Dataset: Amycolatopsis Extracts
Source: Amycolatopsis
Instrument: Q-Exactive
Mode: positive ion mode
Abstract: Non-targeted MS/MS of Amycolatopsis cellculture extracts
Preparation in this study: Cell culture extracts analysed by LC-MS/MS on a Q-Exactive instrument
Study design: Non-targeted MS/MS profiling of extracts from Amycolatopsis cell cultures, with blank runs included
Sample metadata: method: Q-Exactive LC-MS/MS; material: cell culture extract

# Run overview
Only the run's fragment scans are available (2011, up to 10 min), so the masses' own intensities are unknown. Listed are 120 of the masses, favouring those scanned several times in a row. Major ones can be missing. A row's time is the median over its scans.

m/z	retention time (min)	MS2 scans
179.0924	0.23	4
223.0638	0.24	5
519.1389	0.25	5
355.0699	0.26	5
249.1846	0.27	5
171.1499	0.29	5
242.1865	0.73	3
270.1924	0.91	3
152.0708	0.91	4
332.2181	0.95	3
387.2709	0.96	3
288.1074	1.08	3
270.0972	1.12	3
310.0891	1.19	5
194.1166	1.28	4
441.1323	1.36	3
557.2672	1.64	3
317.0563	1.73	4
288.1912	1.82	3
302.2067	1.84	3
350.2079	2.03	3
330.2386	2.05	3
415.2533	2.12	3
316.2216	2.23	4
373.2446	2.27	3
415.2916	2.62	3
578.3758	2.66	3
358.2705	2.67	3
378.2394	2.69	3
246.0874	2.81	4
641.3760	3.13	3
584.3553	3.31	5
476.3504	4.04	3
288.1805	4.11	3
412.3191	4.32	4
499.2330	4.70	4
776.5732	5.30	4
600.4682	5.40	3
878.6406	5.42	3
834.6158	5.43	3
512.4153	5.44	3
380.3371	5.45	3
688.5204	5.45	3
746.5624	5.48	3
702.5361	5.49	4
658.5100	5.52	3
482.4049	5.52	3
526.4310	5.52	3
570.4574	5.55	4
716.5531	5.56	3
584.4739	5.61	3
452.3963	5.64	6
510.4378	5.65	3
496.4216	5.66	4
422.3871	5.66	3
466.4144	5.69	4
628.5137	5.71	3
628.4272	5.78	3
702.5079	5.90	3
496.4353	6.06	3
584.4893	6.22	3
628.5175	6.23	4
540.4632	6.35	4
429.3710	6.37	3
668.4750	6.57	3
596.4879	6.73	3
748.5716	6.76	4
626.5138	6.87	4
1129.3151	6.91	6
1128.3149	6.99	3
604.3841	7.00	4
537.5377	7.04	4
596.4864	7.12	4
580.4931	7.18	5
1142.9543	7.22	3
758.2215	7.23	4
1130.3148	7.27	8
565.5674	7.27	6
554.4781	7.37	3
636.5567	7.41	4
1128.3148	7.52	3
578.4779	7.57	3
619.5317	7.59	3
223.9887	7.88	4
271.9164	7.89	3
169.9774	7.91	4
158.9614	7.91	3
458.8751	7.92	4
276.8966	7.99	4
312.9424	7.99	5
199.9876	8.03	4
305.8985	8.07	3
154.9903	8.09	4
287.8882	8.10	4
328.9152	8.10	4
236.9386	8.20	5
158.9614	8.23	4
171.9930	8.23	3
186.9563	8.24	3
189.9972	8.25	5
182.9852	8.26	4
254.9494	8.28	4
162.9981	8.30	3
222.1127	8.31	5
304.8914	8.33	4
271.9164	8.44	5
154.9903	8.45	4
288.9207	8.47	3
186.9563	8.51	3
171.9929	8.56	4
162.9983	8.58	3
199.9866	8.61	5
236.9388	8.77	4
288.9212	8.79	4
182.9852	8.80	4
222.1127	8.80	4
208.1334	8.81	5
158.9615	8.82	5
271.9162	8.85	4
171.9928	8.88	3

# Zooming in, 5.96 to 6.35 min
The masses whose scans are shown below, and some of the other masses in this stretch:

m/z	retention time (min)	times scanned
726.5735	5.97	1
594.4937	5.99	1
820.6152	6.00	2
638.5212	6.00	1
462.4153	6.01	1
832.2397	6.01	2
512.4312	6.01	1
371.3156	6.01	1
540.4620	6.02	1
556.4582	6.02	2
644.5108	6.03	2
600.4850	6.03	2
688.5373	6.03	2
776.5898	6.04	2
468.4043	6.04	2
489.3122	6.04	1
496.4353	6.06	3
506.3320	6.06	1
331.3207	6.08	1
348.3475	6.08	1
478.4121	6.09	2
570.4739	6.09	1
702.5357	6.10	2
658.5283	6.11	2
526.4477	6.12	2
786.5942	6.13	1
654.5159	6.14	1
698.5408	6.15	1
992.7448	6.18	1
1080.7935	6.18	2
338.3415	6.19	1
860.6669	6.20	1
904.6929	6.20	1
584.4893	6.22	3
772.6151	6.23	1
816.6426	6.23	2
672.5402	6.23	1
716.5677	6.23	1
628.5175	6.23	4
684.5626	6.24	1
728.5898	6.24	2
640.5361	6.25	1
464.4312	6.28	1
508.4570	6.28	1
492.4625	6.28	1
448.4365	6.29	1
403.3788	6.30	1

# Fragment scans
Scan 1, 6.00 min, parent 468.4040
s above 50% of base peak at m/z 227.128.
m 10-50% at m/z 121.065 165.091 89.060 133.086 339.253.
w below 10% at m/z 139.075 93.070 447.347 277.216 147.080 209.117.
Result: Ion formula probably C28H54NO4+.
Fragment ions:
- 339.253: C20H35O4+
- 227.128: C12H19O4+
- 165.091: C10H13O2+
- 139.075: C8H11O2+
- 121.065: C8H9O+
- 93.070: C7H9+

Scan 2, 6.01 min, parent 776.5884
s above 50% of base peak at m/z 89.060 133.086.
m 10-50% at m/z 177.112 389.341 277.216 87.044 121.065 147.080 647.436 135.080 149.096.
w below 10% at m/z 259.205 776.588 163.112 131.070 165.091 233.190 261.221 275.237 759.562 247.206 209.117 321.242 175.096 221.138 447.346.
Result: Ion C42H82NO11+, likely [M+NH4]+ of C42H78O11; structure open.
Fragment ions:
- 776.588: C42H82NO11+ (precursor)
- 759.562: C42H79O11+ loss of NH3
- 647.436: C34H63O11+
- 389.341: C26H45O2+
- 321.242: C20H33O3+
- 277.216: C18H29O2+
- 275.237: C19H31O+
- 261.221: C18H29O+
- 259.205: C18H27O+
- 247.206: C17H27O+
- 233.190: C16H25O+
- 209.117: C12H17O3+
- 175.096: C8H15O4+
- 165.091: C10H13O2+
- 163.112: C11H15O+
- 149.096: C10H13O+
- 147.080: C10H11O+
- 135.080: C9H11O+
- 131.070: C6H11O3+
- 121.065: C8H9O+
- 87.044: C4H7O2+

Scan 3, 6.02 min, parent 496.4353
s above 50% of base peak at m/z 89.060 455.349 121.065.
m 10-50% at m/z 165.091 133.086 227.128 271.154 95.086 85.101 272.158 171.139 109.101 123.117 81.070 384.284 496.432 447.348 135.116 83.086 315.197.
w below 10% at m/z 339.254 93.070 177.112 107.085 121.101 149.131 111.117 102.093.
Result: Ion formula probably C30H58NO4+.
Fragment ions:
- 496.432: C30H58NO4+ (precursor)
- 339.254: C20H35O4+
- 227.128: C12H19O4+
- 171.139: C10H19O2+
- 165.091: C10H13O2+
- 135.116: C10H15+
- 123.117: C9H15+
- 121.101: C9H13+
- 121.065: C8H9O+
- 111.117: C8H15+
- 109.101: C8H13+
- 107.085: C8H11+
- 95.086: C7H11+
- 93.070: C7H9+
- 85.101: C6H13+
- 83.086: C6H11+
- 81.070: C6H9+

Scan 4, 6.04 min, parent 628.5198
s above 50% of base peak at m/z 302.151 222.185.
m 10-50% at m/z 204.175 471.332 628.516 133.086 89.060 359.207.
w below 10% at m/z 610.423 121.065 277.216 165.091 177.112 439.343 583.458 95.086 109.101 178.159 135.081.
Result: Low-mass fragments fit 121.065 C8H9O+, 89.060 C4H9O2+.

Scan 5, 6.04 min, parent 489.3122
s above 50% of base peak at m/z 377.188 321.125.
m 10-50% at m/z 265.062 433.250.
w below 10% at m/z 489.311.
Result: Ion C29H46O4P+, likely [M+H]+ of C29H45O4P; structure open.
Fragment ions:
- 489.311: C29H46O4P+ (precursor)
- 433.250: C25H38O4P+ loss of C4H8
- 377.188: C21H30O4P+
- 321.125: C17H22O4P+
- 265.062: C13H14O4P+

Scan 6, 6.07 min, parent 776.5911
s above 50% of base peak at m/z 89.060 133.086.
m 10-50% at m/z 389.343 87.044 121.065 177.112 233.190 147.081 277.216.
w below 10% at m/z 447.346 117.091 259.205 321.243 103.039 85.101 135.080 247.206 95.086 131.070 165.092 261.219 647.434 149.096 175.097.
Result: Ion C42H82NO11+, likely [M+NH4]+ of C42H78O11; structure open.
Fragment ions:
- 389.343: C26H45O2+
- 321.243: C20H33O3+
- 277.216: C18H29O2+
- 259.205: C18H27O+
- 247.206: C17H27O+
- 233.190: C16H25O+
- 147.081: C10H11O+
- 135.080: C9H11O+
- 121.065: C8H9O+
- 117.091: C6H13O2+
- 103.039: C4H7O3+
- 95.086: C7H11+
- 87.044: C4H7O2+
- 85.101: C6H13+

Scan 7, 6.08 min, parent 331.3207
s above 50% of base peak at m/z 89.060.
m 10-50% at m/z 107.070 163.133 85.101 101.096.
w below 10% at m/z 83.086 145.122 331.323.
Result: The ion is C20H43O3+.
Fragment ions:
- 331.323: C20H43O3+ (precursor)
- 163.133: C8H19O3+
- 145.122: C8H17O2+
- 107.070: C4H11O3+
- 101.096: C6H13O+
- 85.101: C6H13+
- 83.086: C6H11+

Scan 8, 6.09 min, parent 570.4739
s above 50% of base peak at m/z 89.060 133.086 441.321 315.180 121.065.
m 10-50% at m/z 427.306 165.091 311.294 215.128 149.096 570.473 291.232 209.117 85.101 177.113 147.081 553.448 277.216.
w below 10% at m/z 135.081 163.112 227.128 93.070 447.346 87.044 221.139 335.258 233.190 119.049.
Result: Ion C33H64NO6+, likely [M+NH4]+ of C33H60O6; structure open.
Fragment ions:
- 570.473: C33H64NO6+ (precursor)
- 553.448: C33H61O6+ loss of NH3
- 441.321: C25H45O6+
- 427.306: C24H43O6+
- 315.180: C16H27O6+
- 311.294: C20H39O2+
- 291.232: C19H31O2+
- 277.216: C18H29O2+
- 227.128: C12H19O4+
- 215.128: C11H19O4+
- 209.117: C12H17O3+
- 165.091: C10H13O2+
- 163.112: C11H15O+
- 149.096: C10H13O+
- 147.081: C10H11O+
- 135.081: C9H11O+
- 121.065: C8H9O+
- 93.070: C7H9+
- 87.044: C4H7O2+
- 85.101: C6H13+

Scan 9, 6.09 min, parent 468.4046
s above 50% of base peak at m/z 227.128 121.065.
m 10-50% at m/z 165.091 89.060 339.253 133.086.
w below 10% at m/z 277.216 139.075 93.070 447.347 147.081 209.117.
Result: Ion formula probably C28H54NO4+.
Fragment ions:
- 339.253: C20H35O4+
- 227.128: C12H19O4+
- 209.117: C12H17O3+
- 165.091: C10H13O2+
- 147.081: C10H11O+
- 139.075: C8H11O2+
- 121.065: C8H9O+
- 93.070: C7H9+

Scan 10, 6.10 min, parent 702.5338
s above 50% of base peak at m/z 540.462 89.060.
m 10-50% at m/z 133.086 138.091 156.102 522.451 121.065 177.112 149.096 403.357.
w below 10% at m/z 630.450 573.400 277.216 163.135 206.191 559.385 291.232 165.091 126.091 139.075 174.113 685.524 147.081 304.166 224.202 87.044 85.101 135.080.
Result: Low-mass fragments fit 156.102 C8H14NO2+, 149.096 C10H13O+, 126.091 C7H12NO+, 121.065 C8H9O+, 89.060 C4H9O2+, 87.044 C4H7O2+, 85.101 C6H13+.

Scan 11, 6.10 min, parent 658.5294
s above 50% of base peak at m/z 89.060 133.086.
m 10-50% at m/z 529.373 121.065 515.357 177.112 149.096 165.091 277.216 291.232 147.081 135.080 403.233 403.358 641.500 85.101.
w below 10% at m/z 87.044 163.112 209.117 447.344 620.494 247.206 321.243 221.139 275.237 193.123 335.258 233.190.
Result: Low-mass fragments fit 163.112 C11H15O+, 149.096 C10H13O+, 133.086 C6H13O3+, 89.060 C4H9O2+, 87.044 C4H7O2+, 85.101 C6H13+.

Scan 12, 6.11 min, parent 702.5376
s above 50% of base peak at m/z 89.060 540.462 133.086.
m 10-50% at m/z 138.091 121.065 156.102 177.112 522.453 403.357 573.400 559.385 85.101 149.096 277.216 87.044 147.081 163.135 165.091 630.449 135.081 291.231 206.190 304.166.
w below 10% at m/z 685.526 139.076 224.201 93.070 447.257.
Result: Ion formula probably C35H76NO12+.
Fragment ions:
- 540.462: C32H62NO5+
- 522.453: C32H60NO4+
- 304.166: C18H24O4+•
- 291.231: C19H31O2+
- 277.216: C18H29O2+
- 224.201: C14H26NO+
- 206.190: C14H24N+
- 177.112: C8H17O4+
- 165.091: C10H13O2+
- 163.135: C11H17N+•
- 156.102: C8H14NO2+
- 149.096: C10H13O+
- 147.081: C10H11O+
- 139.076: C8H11O2+
- 135.081: C9H11O+
- 133.086: C6H13O3+
- 121.065: C8H9O+
- 93.070: C7H9+
- 89.060: C4H9O2+
- 87.044: C4H7O2+
- 85.101: C6H13+

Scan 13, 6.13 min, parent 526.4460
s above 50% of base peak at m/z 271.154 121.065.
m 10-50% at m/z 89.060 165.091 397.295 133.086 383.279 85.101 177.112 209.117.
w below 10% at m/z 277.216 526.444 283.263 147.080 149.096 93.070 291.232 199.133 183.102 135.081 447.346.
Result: Ion C31H60NO5+, likely [M+NH4]+ of C31H56O5; structure open.
Fragment ions:
- 526.444: C31H60NO5+ (precursor)
- 397.295: C23H41O5+
- 383.279: C22H39O5+
- 283.263: C18H35O2+
- 277.216: C18H29O2+
- 271.154: C14H23O5+
- 209.117: C12H17O3+
- 199.133: C11H19O3+
- 183.102: C10H15O3+
- 165.091: C10H13O2+
- 149.096: C10H13O+
- 147.080: C10H11O+
- 135.081: C9H11O+
- 121.065: C8H9O+
- 93.070: C7H9+
- 85.101: C6H13+

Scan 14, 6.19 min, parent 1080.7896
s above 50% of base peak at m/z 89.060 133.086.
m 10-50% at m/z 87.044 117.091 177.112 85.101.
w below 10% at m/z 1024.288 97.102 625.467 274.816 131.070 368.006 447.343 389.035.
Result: Low-mass fragments fit 89.060 C4H9O2+, 87.044 C4H7O2+, 85.101 C6H13+.

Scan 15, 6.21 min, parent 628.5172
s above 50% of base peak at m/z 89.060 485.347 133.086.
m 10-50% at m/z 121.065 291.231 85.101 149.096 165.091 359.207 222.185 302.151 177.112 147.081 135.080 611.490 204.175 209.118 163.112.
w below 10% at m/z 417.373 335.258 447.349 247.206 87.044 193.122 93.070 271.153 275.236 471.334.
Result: Ion formula probably C36H70NO7+.
Fragment ions:
- 611.490: C36H67O7+ loss of NH3
- 485.347: C27H49O7+
- 359.207: C18H31O7+
- 335.258: C21H35O3+
- 291.231: C19H31O2+
- 275.236: C19H31O+
- 271.153: C14H23O5+
- 247.206: C17H27O+
- 222.185: C14H24NO+
- 209.118: C12H17O3+
- 204.175: C14H22N+
- 193.122: C12H17O2+
- 165.091: C10H13O2+
- 163.112: C11H15O+
- 149.096: C10H13O+
- 147.081: C10H11O+
- 135.080: C9H11O+
- 121.065: C8H9O+
- 93.070: C7H9+
- 87.044: C4H7O2+
- 85.101: C6H13+

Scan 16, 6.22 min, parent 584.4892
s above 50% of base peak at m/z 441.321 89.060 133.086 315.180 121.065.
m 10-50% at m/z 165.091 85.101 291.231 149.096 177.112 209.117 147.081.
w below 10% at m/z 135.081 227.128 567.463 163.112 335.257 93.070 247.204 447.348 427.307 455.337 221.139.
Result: Ion C34H66NO6+, likely [M+NH4]+ of C34H62O6; structure open.
Fragment ions:
- 567.463: C34H63O6+ loss of NH3
- 441.321: C25H45O6+
- 315.180: C16H27O6+
- 291.231: C19H31O2+
- 227.128: C12H19O4+
- 209.117: C12H17O3+
- 165.091: C10H13O2+
- 163.112: C11H15O+
- 149.096: C10H13O+
- 147.081: C10H11O+
- 135.081: C9H11O+
- 121.065: C8H9O+
- 93.070: C7H9+
- 85.101: C6H13+

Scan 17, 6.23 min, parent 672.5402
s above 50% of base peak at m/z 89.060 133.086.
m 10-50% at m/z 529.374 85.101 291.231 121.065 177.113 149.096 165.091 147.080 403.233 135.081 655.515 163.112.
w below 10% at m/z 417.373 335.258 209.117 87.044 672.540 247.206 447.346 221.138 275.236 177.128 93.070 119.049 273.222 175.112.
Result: The ion is C38H74NO8+.
Fragment ions:
- 672.540: C38H74NO8+ (precursor)
- 655.515: C38H71O8+ loss of NH3
- 529.374: C29H53O8+
- 403.233: C20H35O8+
- 335.258: C21H35O3+
- 291.231: C19H31O2+
- 247.206: C17H27O+
- 209.117: C12H17O3+
- 165.091: C10H13O2+
- 163.112: C11H15O+
- 149.096: C10H13O+
- 147.080: C10H11O+
- 135.081: C9H11O+
- 121.065: C8H9O+
- 87.044: C4H7O2+
- 85.101: C6H13+

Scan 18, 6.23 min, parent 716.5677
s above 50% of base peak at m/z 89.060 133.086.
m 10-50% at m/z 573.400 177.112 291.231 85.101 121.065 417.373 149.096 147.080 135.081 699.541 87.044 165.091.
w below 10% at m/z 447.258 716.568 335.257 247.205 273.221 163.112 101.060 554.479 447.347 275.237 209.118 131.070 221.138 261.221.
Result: The ion is C40H78NO9+.
Fragment ions:
- 716.568: C40H78NO9+ (precursor)
- 699.541: C40H75O9+ loss of NH3
- 573.400: C31H57O9+
- 554.479: C33H64NO5+
- 447.258: C22H39O9+
- 335.257: C21H35O3+
- 291.231: C19H31O2+
- 275.237: C19H31O+
- 273.221: C19H29O+
- 247.205: C17H27O+
- 209.118: C12H17O3+
- 165.091: C10H13O2+
- 163.112: C11H15O+
- 149.096: C10H13O+
- 147.080: C10H11O+
- 135.081: C9H11O+
- 131.070: C6H11O3+
- 121.065: C8H9O+
- 101.060: C5H9O2+
- 87.044: C4H7O2+
- 85.101: C6H13+

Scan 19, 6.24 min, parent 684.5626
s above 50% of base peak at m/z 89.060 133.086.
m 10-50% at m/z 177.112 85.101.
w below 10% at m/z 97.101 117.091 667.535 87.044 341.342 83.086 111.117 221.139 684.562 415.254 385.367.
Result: [M+NH4]+ of C36H74O10; a weak lead is CCCCCCCCCCCCCCCCCCOCCOCCOCCOCCOCCOCCOCCOCCOCCO or something close to it.
Fragment ions:
- 684.562: C36H78NO10+ (precursor)
- 667.535: C36H75O10+ loss of NH3
- 341.342: C22H45O2+
- 117.091: C6H13O2+
- 111.117: C8H15+
- 97.101: C7H13+
- 87.044: C4H7O2+
- 85.101: C6H13+
- 83.086: C6H11+

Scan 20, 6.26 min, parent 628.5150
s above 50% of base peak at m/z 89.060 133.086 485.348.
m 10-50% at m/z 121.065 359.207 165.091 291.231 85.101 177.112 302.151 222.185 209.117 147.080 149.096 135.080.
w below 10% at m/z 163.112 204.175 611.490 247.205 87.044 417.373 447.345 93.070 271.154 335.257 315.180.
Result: [M+NH4]+ of C36H66O7; a weak lead is CCCCCCCCCCCCCCCCCCc1ccc(OCCOCCOCCOCCOCCOCCO)cc1 or something close to it.
Possible structures for C36H66O7 [M+NH4]+ (probability):
- CCCCCCCCCCCCCCCCCCc1ccc(OCCOCCOCCOCCOCCOCCO)cc1: 0.32
- not listed: 0.68
Fragment ions:
- 611.490: C36H67O7+ loss of NH3
- 485.348: C27H49O7+
- 359.207: C18H31O7+
- 291.231: C19H31O2+
- 271.154: C14H23O5+
- 247.205: C17H27O+
- 222.185: C14H24NO+
- 209.117: C12H17O3+
- 204.175: C14H22N+
- 165.091: C10H13O2+
- 163.112: C11H15O+
- 149.096: C10H13O+
- 147.080: C10H11O+
- 135.080: C9H11O+
- 121.065: C8H9O+
- 93.070: C7H9+
- 87.044: C4H7O2+
- 85.101: C6H13+

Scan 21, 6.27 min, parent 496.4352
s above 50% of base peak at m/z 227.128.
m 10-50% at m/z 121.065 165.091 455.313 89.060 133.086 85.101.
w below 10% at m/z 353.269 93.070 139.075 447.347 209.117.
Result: Low-mass fragments fit 121.065 C8H9O+, 89.060 C4H9O2+, 85.101 C6H13+.

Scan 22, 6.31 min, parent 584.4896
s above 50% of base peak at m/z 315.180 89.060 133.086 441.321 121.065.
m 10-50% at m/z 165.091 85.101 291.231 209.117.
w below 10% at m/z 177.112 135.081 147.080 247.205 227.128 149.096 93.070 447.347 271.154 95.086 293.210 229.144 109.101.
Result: Ion C34H66NO6+, likely [M+NH4]+ of C34H62O6; structure open.
Fragment ions:
- 441.321: C25H45O6+
- 315.180: C16H27O6+
- 291.231: C19H31O2+
- 271.154: C14H23O5+
- 247.205: C17H27O+
- 227.128: C12H19O4+
- 209.117: C12H17O3+
- 165.091: C10H13O2+
- 149.096: C10H13O+
- 147.080: C10H11O+
- 135.081: C9H11O+
- 121.065: C8H9O+
- 93.070: C7H9+
- 85.101: C6H13+

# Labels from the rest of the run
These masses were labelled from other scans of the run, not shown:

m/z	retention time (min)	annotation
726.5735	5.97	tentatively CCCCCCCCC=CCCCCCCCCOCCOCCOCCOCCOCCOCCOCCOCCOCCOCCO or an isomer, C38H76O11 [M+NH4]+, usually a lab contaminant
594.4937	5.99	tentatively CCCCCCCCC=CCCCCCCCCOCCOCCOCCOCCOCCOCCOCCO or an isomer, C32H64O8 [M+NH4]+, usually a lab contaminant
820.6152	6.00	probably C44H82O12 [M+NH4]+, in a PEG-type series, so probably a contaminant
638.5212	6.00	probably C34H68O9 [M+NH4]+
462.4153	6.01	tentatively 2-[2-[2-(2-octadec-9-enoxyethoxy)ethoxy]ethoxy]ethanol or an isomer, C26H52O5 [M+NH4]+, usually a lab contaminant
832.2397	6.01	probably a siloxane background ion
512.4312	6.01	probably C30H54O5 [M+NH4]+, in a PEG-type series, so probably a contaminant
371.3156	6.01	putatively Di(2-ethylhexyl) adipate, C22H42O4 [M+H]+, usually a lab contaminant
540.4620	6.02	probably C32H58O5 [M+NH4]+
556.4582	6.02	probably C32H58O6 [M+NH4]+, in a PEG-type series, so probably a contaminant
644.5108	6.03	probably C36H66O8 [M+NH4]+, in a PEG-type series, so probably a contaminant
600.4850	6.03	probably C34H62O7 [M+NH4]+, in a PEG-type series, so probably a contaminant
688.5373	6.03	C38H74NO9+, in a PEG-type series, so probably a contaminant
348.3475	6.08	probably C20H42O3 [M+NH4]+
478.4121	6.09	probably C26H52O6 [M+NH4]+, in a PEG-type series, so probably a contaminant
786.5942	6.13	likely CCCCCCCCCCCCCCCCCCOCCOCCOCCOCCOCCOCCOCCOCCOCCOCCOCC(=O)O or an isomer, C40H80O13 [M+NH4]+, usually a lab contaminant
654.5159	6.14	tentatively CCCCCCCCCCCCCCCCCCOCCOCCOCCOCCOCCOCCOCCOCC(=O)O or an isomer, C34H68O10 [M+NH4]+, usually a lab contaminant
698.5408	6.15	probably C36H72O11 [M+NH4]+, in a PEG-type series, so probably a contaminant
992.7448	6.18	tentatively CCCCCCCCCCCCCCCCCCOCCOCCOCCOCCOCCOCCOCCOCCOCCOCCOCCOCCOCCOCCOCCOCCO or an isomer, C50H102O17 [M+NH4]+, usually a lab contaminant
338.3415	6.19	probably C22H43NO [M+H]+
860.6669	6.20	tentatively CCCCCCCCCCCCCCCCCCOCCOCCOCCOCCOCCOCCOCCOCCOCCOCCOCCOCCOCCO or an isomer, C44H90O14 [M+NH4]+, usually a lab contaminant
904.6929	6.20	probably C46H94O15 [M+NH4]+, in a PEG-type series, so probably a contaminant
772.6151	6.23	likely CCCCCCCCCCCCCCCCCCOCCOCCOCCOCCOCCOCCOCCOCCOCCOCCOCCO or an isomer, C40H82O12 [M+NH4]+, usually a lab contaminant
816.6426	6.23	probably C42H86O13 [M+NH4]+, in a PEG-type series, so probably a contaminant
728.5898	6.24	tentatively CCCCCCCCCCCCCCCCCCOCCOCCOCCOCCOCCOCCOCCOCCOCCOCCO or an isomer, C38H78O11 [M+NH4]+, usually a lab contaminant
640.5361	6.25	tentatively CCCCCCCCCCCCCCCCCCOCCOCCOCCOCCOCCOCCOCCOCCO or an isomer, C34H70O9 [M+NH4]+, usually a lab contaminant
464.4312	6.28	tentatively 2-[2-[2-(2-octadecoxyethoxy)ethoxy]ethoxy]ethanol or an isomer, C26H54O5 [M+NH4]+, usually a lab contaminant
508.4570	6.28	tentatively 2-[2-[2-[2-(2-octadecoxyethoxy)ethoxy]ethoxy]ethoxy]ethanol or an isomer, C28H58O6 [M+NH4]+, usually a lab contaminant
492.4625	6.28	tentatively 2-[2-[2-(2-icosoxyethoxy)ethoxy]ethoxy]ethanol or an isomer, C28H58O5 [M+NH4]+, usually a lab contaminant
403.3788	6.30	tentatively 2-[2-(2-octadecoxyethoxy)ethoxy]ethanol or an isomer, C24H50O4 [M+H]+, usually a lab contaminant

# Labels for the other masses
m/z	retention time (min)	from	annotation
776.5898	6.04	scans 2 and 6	probably C42H78O11 [M+NH4]+, in a PEG-type series, so probably a contaminant
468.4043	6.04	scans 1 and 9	tentatively C28H54NO4+, in a PEG-type series, so probably a contaminant
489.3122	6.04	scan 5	probably C29H45O4P [M+H]+
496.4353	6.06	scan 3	tentatively C30H58NO4+
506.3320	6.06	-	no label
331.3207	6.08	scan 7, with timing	probably [M+H]+ of the molecule that gives 348.3475 (C20H42O3)
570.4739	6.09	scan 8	probably C33H60O6 [M+NH4]+
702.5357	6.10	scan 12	tentatively C35H76NO12+
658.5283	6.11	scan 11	no label
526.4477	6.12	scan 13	probably C31H56O5 [M+NH4]+
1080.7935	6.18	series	probably an ethoxylated polymer, one of a series 44.026 Da apart in neutral mass
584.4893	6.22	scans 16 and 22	probably C34H62O6 [M+NH4]+
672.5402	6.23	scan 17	C38H74NO8+
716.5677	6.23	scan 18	C40H78NO9+
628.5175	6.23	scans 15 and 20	tentatively CCCCCCCCCCCCCCCCCCc1ccc(OCCOCCOCCOCCOCCOCCO)cc1 or an isomer, C36H66O7 [M+NH4]+, usually a lab contaminant
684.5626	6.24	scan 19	tentatively CCCCCCCCCCCCCCCCCCOCCOCCOCCOCCOCCOCCOCCOCCOCCO or an isomer, C36H74O10 [M+NH4]+, usually a lab contaminant
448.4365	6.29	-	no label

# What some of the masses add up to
- At 6.08 min, 2 masses probably come from one molecule, C20H42O3: 348.3475 [M+NH4]+ and 331.3207 [M+H]+.